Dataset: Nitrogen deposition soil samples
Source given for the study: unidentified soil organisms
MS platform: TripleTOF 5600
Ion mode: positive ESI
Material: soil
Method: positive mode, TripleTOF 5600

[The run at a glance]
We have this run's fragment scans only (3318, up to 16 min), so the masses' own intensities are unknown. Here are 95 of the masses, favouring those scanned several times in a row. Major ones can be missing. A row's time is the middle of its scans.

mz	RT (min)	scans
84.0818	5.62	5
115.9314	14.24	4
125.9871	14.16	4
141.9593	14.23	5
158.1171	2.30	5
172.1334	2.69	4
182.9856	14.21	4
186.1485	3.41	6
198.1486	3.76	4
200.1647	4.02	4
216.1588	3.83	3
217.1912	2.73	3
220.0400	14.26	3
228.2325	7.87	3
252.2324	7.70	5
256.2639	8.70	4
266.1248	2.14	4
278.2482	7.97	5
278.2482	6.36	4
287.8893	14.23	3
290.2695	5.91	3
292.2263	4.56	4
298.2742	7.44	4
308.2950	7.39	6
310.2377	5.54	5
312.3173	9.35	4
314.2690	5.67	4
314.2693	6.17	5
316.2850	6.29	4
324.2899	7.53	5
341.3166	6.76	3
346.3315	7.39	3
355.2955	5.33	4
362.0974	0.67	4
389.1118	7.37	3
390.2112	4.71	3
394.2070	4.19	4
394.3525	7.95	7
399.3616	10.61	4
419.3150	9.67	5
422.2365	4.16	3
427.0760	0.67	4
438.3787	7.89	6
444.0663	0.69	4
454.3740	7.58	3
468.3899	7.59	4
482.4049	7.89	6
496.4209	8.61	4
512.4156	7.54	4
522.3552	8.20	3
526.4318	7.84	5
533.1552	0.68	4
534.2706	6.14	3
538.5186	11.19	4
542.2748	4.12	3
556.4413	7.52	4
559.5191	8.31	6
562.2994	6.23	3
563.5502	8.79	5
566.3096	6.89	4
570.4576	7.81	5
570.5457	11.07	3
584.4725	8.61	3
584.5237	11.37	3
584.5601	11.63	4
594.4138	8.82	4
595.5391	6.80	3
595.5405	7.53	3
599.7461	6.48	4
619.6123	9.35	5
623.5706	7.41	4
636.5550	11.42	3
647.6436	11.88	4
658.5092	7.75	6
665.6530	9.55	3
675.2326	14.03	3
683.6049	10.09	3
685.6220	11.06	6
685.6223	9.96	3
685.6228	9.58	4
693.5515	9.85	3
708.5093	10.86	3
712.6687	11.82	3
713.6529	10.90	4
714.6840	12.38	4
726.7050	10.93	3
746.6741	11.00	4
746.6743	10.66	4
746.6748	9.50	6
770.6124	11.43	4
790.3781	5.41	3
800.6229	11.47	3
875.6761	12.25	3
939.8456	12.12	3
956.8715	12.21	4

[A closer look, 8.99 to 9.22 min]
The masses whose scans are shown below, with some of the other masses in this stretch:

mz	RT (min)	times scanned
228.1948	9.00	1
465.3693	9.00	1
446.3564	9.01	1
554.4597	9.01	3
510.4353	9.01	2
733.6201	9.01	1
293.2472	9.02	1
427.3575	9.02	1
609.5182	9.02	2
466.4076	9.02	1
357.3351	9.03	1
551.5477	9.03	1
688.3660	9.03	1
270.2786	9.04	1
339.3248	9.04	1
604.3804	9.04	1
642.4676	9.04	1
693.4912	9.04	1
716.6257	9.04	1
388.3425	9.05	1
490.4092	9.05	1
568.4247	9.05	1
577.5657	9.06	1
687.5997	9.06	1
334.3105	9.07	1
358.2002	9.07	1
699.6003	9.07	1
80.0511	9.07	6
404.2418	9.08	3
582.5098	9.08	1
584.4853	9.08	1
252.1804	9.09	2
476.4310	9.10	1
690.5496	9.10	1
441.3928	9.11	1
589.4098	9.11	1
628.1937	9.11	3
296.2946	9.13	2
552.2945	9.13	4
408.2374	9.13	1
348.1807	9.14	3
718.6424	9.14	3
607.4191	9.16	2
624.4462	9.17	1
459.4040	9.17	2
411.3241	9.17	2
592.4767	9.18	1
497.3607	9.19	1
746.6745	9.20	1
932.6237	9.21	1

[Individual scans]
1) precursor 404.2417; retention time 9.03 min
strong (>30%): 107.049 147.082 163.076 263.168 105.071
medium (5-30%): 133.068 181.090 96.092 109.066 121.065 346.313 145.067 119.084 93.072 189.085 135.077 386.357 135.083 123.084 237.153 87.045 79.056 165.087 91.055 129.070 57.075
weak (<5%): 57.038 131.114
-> Best ion formula, uncertain: C23H34NO5+. A better scan would help confirm this. (p = 0.75).
Assigned peaks: 163.076 C10H11O2+; 129.070 C10H9+; 121.065 C8H9O+; 119.084 C9H11+; 109.066 C7H9O+; 107.049 C7H7O+; 105.071 C8H9+; 91.055 C7H7+; 87.045 C4H7O2+; 79.056 C6H7+

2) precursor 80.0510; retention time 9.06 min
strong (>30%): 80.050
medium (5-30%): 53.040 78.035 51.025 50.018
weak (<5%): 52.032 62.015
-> Mass differences fit HCN to 53.040. Fragments with one fitting formula: 78.035 C5H4N+, 53.040 C4H5+. No formula scored well. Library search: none.

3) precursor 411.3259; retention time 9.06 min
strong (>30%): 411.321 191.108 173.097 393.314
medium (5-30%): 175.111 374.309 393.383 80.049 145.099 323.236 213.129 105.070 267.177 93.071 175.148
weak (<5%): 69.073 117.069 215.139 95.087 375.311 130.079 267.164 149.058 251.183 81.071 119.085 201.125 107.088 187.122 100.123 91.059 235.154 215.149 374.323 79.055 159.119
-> Mass differences fit H2O to 393.314. Ranked ion formulas (unconfirmed): C28H43O2+, score 0.84; C23H43N2O4+, score 0.12. Under C28H43O2+: fragments: 393.314 C28H41O+, 323.236 C23H31O+, 267.177 C19H23O+, 213.129 C15H17O+, 191.108 C12H15O2+, 175.148 C13H19+, 175.111 C12H15O+, 173.097 C12H13O+, 119.085 C9H11+, 117.069 C9H9+, 105.070 C8H9+, 95.087 C7H11+, 93.071 C7H9+, 81.071 C6H9+. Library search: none.

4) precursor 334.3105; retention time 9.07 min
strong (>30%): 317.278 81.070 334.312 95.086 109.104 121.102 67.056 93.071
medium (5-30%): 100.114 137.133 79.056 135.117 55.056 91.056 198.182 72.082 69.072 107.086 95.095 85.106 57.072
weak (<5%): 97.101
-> Ion formula C22H40NO+; adduct and structure open. (p = 1.00).
Assigned peaks: 334.312 C22H40NO+ (precursor); 137.133 C10H17+ (loss of C12H23NO); 135.117 C10H15+ (loss of C12H25NO); 121.102 C9H13+; 107.086 C8H11+; 100.114 C6H14N+; 97.101 C7H13+; 95.086 C7H11+; 93.071 C7H9+; 81.070 C6H9+; 79.056 C6H7+; 72.082 C4H10N+; 67.056 C5H7+

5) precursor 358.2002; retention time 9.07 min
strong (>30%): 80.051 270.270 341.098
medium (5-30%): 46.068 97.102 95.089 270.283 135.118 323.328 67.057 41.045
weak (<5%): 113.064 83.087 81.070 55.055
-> Best ion formula, uncertain: C21H28NO4+. A better scan would help confirm this.

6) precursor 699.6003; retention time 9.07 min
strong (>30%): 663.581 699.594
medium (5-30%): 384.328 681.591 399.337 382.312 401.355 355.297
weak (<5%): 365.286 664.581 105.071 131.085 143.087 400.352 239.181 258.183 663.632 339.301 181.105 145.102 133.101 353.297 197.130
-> Mass differences fit H2O to 681.591, 2 H2O to 663.581. Ranked ion formulas (unconfirmed): C44H79N2O4+, score 0.11. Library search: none.

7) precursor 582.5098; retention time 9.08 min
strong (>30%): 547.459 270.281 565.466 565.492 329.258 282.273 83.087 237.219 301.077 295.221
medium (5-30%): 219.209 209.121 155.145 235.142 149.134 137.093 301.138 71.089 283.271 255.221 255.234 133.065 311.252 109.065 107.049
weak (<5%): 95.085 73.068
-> Best ion formula, uncertain: C35H68NO5+.

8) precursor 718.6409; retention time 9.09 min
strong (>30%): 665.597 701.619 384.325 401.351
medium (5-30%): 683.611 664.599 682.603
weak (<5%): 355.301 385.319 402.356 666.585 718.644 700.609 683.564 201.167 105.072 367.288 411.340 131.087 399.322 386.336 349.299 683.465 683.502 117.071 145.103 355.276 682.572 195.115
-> Likely formula C44H80N2O4 ([M+NH4]+, ion C44H84N3O4+). (p = 0.71).
Assigned peaks: 718.644 C44H84N3O4+ (precursor); 701.619 C44H81N2O4+ (loss of NH3); 683.611 C44H79N2O3+ (loss of H2O + NH3); 665.597 C44H77N2O2+ (loss of 2 H2O + NH3); 664.599 C40H78N3O4+ (loss of C4H6)

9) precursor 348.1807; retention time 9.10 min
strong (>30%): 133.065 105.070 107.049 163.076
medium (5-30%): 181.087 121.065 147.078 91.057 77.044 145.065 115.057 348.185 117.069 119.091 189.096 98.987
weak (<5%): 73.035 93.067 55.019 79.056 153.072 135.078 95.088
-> Likely formula C19H22O5 ([M+NH4]+, ion C19H26NO5+). (p = 0.74).
Possible structures for C19H22O5 [M+NH4]+ (probability): OCC(O)COc1ccc(Cc2ccc(OCC3CO3)cc2)cc1: 0.18; OCC(O)COc1ccccc1Cc1ccccc1OCC1CO1: 0.06; OCC(O)COc1ccccc1Cc1ccc(OCC2CO2)cc1: 0.05; something else: 0.71
Assigned peaks: 181.087 C10H13O3+ (loss of C9H13NO2); 163.076 C10H11O2+ (loss of C9H15NO3); 145.065 C10H9O+; 133.065 C9H9O+; 121.065 C8H9O+; 117.069 C9H9+; 107.049 C7H7O+; 105.070 C8H9+

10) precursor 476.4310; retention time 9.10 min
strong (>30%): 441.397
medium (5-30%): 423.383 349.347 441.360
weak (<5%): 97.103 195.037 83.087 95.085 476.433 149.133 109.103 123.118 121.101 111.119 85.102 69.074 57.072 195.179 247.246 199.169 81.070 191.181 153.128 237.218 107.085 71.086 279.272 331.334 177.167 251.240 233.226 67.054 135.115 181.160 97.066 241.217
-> Probably MG 24:0;O, C27H54O5, as [M+NH4]+. (p = 0.74).
Assigned peaks: 476.433 C27H58NO5+ (precursor); 441.397 C27H53O4+ (loss of H2O + NH3); 423.383 C27H51O3+ (loss of 2 H2O + NH3); 349.347 C24H45O+

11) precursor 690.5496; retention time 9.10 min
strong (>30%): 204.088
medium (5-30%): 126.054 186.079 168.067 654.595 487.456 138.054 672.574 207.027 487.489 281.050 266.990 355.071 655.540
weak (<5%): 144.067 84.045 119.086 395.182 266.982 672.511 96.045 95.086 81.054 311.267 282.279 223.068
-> Best ion formula, uncertain: C38H76NO9+. Another ion of the same compound would help confirm this. (p = 0.54).
Assigned peaks: 204.088 C8H14NO5+; 168.067 C8H10NO3+; 144.067 C6H10NO3+; 138.054 C7H8NO2+; 126.054 C6H8NO2+; 119.086 C9H11+; 84.045 C4H6NO+

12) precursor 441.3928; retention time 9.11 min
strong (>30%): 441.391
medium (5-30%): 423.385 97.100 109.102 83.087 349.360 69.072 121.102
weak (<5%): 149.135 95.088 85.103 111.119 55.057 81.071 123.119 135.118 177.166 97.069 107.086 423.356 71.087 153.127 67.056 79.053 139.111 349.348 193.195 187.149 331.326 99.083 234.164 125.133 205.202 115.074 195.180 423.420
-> Appears at about the same time as scan 10, and the two masses fit one molecule, C27H54O5, as [M+NH4]+ there and [M+H-H2O]+ here. Without that clue: A weak lead: MG 24:1, C27H52O4, [M+H]+. (p = 0.56).
Assigned peaks: 441.391 C27H53O4+ (precursor); 423.385 C27H51O3+ (loss of H2O); 349.348 C24H45O+ (loss of C3H8O3); 193.195 C14H25+; 187.149 C14H19+; 153.127 C10H17O+; 139.111 C9H15O+; 135.118 C10H15+; 125.133 C9H17+; 121.102 C9H13+; 115.074 C6H11O2+; 109.102 C8H13+; 107.086 C8H11+; 97.100 C7H13+; 85.103 C6H13+; 81.071 C6H9+; 79.053 C6H7+; 71.087 C5H11+

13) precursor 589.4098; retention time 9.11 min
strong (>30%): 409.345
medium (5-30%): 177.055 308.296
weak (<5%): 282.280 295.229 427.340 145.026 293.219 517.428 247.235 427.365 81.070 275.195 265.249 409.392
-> Best ion formula, uncertain: C35H57O7+. A better scan would help confirm this. (p = 0.78).
Possible structures for C35H56O7 [M+H]+ (probability): COc1cc(C=CC(=O)OCC2COC(=O)CCCCCCCCCCCCCCCCCCCCCO2)ccc1O: 0.29; something else: 0.71
Assigned peaks: 409.345 C29H45O+ (loss of C6H12O6); 177.055 C10H9O3+

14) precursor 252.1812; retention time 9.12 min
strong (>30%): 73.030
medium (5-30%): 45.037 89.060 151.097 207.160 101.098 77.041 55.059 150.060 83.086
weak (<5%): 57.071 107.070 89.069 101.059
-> Tentatively 2-[2-(2-butoxyethoxy)ethoxy]ethyl formate, CCCCOCCOCCOCCOC=O (C11H22O5, [M+NH4]+). (p = 0.51). Class: Carboxylic acids and derivatives.
Possible structures for C11H22O5 [M+NH4]+ (probability): 2-[2-(2-butoxyethoxy)ethoxy]ethyl formate, CCCCOCCOCCOCCOC=O: 0.51; something else: 0.49
Assigned peaks: 207.160 C10H23O4+ (loss of CH3NO); 151.097 C6H15O4+ (loss of C5H11NO); 107.070 C4H11O3+ (loss of C7H15NO2); 89.060 C4H9O2+ (loss of C7H17NO3); 83.086 C6H11+; 73.030 C3H5O2+; 57.071 C4H9+ (loss of C7H17NO5)

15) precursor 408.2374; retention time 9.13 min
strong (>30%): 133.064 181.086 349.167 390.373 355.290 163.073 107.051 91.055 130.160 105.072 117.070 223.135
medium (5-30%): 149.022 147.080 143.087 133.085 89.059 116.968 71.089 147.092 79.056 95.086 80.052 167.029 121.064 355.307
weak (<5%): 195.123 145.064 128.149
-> Best ion formula, uncertain: C22H34NO6+. (p = 0.63).
Assigned peaks: 349.167 C19H25O6+ (loss of C3H9N); 195.123 C8H19O5+; 181.086 C10H13O3+; 147.080 C10H11O+; 143.087 C11H11+; 133.064 C9H9O+; 130.160 C8H20N+; 121.064 C8H9O+; 117.070 C9H9+; 105.072 C8H9+; 95.086 C7H11+; 91.055 C7H7+; 79.056 C6H7+

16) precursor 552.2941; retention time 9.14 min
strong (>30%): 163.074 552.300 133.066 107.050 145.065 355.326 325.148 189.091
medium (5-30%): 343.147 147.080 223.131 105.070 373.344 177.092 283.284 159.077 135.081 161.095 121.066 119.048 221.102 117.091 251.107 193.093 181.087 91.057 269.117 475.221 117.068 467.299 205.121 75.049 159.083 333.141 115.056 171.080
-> Best ion formula, uncertain: C32H42NO7+. (p = 0.80).
Assigned peaks: 552.300 C32H42NO7+ (precursor); 269.117 C17H17O3+; 251.107 C17H15O2+; 223.131 C13H19O3+; 221.102 C9H17O6+; 205.121 C13H17O2+; 189.091 C12H13O2+; 181.087 C10H13O3+; 177.092 C11H13O2+; 171.080 C12H11O+; 163.074 C10H11O2+; 161.095 C11H13O+; 147.080 C10H11O+; 145.065 C10H9O+; 135.081 C9H11O+; 133.066 C9H9O+; 121.066 C8H9O+; 119.048 C8H7O+; 117.091 C6H13O2+; 115.056 C9H7+; 107.050 C7H7O+; 105.070 C8H9+

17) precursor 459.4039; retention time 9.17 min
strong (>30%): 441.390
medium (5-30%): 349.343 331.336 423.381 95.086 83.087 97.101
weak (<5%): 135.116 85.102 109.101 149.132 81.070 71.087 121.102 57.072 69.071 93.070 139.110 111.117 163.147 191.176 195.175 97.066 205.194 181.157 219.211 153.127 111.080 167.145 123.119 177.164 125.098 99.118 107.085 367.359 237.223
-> Comes out with scan 10, and together they fit one molecule, C27H54O5, as [M+NH4]+ there and [M+H]+ here. Probably MG 24:0;O, C27H54O5, as [M+H]+. (p = 0.70).
Assigned peaks: 441.390 C27H53O4+ (loss of H2O); 423.381 C27H51O3+ (loss of 2 H2O); 331.336 C24H43+; 149.132 C11H17+; 135.116 C10H15+; 109.101 C8H13+; 97.101 C7H13+; 95.086 C7H11+; 85.102 C6H13+; 83.087 C6H11+; 81.070 C6H9+; 71.087 C5H11+

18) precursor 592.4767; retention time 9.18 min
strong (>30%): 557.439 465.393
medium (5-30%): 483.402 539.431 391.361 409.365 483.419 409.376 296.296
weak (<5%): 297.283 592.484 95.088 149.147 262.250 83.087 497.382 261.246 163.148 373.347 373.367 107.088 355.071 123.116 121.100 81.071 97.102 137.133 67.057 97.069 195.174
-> Tentatively bis[(2S)-2,3-dihydroxypropyl] hexacosanedioate, O=C(CCCCCCCCCCCCCCCCCCCCCCCCC(=O)OCC(O)CO)OCC(O)CO or a related isomer (C32H62O8, [M+NH4]+). (p = 0.50). Class: Glycerolipids.
Assigned peaks: 592.484 C32H66NO8+ (precursor); 557.439 C32H61O7+ (loss of H2O + NH3); 539.431 C32H59O6+ (loss of 2 H2O + NH3); 483.402 C29H55O5+; 465.393 C29H53O4+; 296.296 C19H38NO+

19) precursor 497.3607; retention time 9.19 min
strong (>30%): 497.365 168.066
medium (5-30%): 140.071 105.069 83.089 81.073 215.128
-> Ion formula C27H54KO5+; adduct and structure open. Another ion of the same compound would help confirm this.

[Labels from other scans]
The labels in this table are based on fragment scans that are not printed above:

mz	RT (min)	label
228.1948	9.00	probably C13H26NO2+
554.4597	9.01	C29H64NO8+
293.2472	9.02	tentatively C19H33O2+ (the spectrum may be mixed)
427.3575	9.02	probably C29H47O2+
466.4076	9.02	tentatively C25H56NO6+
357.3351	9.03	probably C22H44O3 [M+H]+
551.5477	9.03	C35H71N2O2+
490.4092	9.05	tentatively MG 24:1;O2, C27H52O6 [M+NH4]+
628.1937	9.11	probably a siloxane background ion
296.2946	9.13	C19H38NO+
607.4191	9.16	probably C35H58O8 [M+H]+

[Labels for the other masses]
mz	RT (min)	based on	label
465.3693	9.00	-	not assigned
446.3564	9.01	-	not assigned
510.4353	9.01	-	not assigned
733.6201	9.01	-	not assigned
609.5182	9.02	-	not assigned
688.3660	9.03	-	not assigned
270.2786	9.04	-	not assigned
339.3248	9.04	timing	probably [M+H-H2O]+ of the molecule that gives 357.3351 (C22H44O3)
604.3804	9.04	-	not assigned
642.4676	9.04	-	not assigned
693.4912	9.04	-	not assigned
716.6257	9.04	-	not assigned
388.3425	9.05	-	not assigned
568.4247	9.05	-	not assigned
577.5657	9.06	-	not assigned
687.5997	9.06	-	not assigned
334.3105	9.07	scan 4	C22H40NO+
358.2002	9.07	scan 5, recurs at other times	tentatively C21H28NO4+ (perhaps background, or a peak's tail)
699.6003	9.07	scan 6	not assigned
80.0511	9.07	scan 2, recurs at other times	not assigned (perhaps background, or a peak's tail)
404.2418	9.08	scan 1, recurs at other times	tentatively C23H34NO5+ (perhaps background, or a peak's tail)
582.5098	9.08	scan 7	tentatively C35H68NO5+
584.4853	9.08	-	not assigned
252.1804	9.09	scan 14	tentatively 2-[2-(2-butoxyethoxy)ethoxy]ethyl formate, C11H22O5 [M+NH4]+, usually a lab contaminant
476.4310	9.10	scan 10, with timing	probably [M+NH4]+ of the molecule that gives 459.4040 (likely MG 24:0;O)
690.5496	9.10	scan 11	tentatively C38H76NO9+
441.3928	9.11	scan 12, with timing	tentatively MG 24:1, C27H52O4 [M+H]+, though it may just be [M+H-H2O]+ of the molecule that gives 459.4040 (likely MG 24:0;O)
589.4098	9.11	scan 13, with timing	probably [M+H-H2O]+ of the molecule that gives 607.4191 (C35H58O8)
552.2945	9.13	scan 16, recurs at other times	tentatively C32H42NO7+ (perhaps background, or a peak's tail)
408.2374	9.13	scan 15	tentatively C22H34NO6+
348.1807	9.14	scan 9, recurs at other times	probably C19H22O5 [M+NH4]+ (perhaps background, or a peak's tail)
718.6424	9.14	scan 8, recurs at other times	probably C44H80N2O4 [M+NH4]+ (perhaps background, or a peak's tail)
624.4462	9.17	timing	probably [M+NH4]+ of the molecule that gives 607.4191 (C35H58O8)
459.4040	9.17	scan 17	likely MG 24:0;O, C27H54O5 [M+H]+
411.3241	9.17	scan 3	not assigned
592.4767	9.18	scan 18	tentatively bis[(2S)-2,3-dihydroxypropyl] hexacosanedioate or an isomer, C32H62O8 [M+NH4]+
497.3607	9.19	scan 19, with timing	probably [M+K]+ of the molecule that gives 459.4040 (likely MG 24:0;O)
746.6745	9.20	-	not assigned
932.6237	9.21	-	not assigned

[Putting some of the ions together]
- At 9.03 min, 2 masses probably come from one molecule, C22H44O3: 357.3351 [M+H]+ and 339.3248 [M+H-H2O]+.
- At 9.16 min, 3 masses probably come from one molecule, C35H58O8: 607.4191 [M+H]+, 624.4462 [M+NH4]+ and 589.4098 [M+H-H2O]+.
- At 9.17 min, 3 masses probably come from one molecule, likely MG 24:0;O (C27H54O5): 459.4040 [M+H]+, 476.4310 [M+NH4]+ and 497.3607 [M+K]+.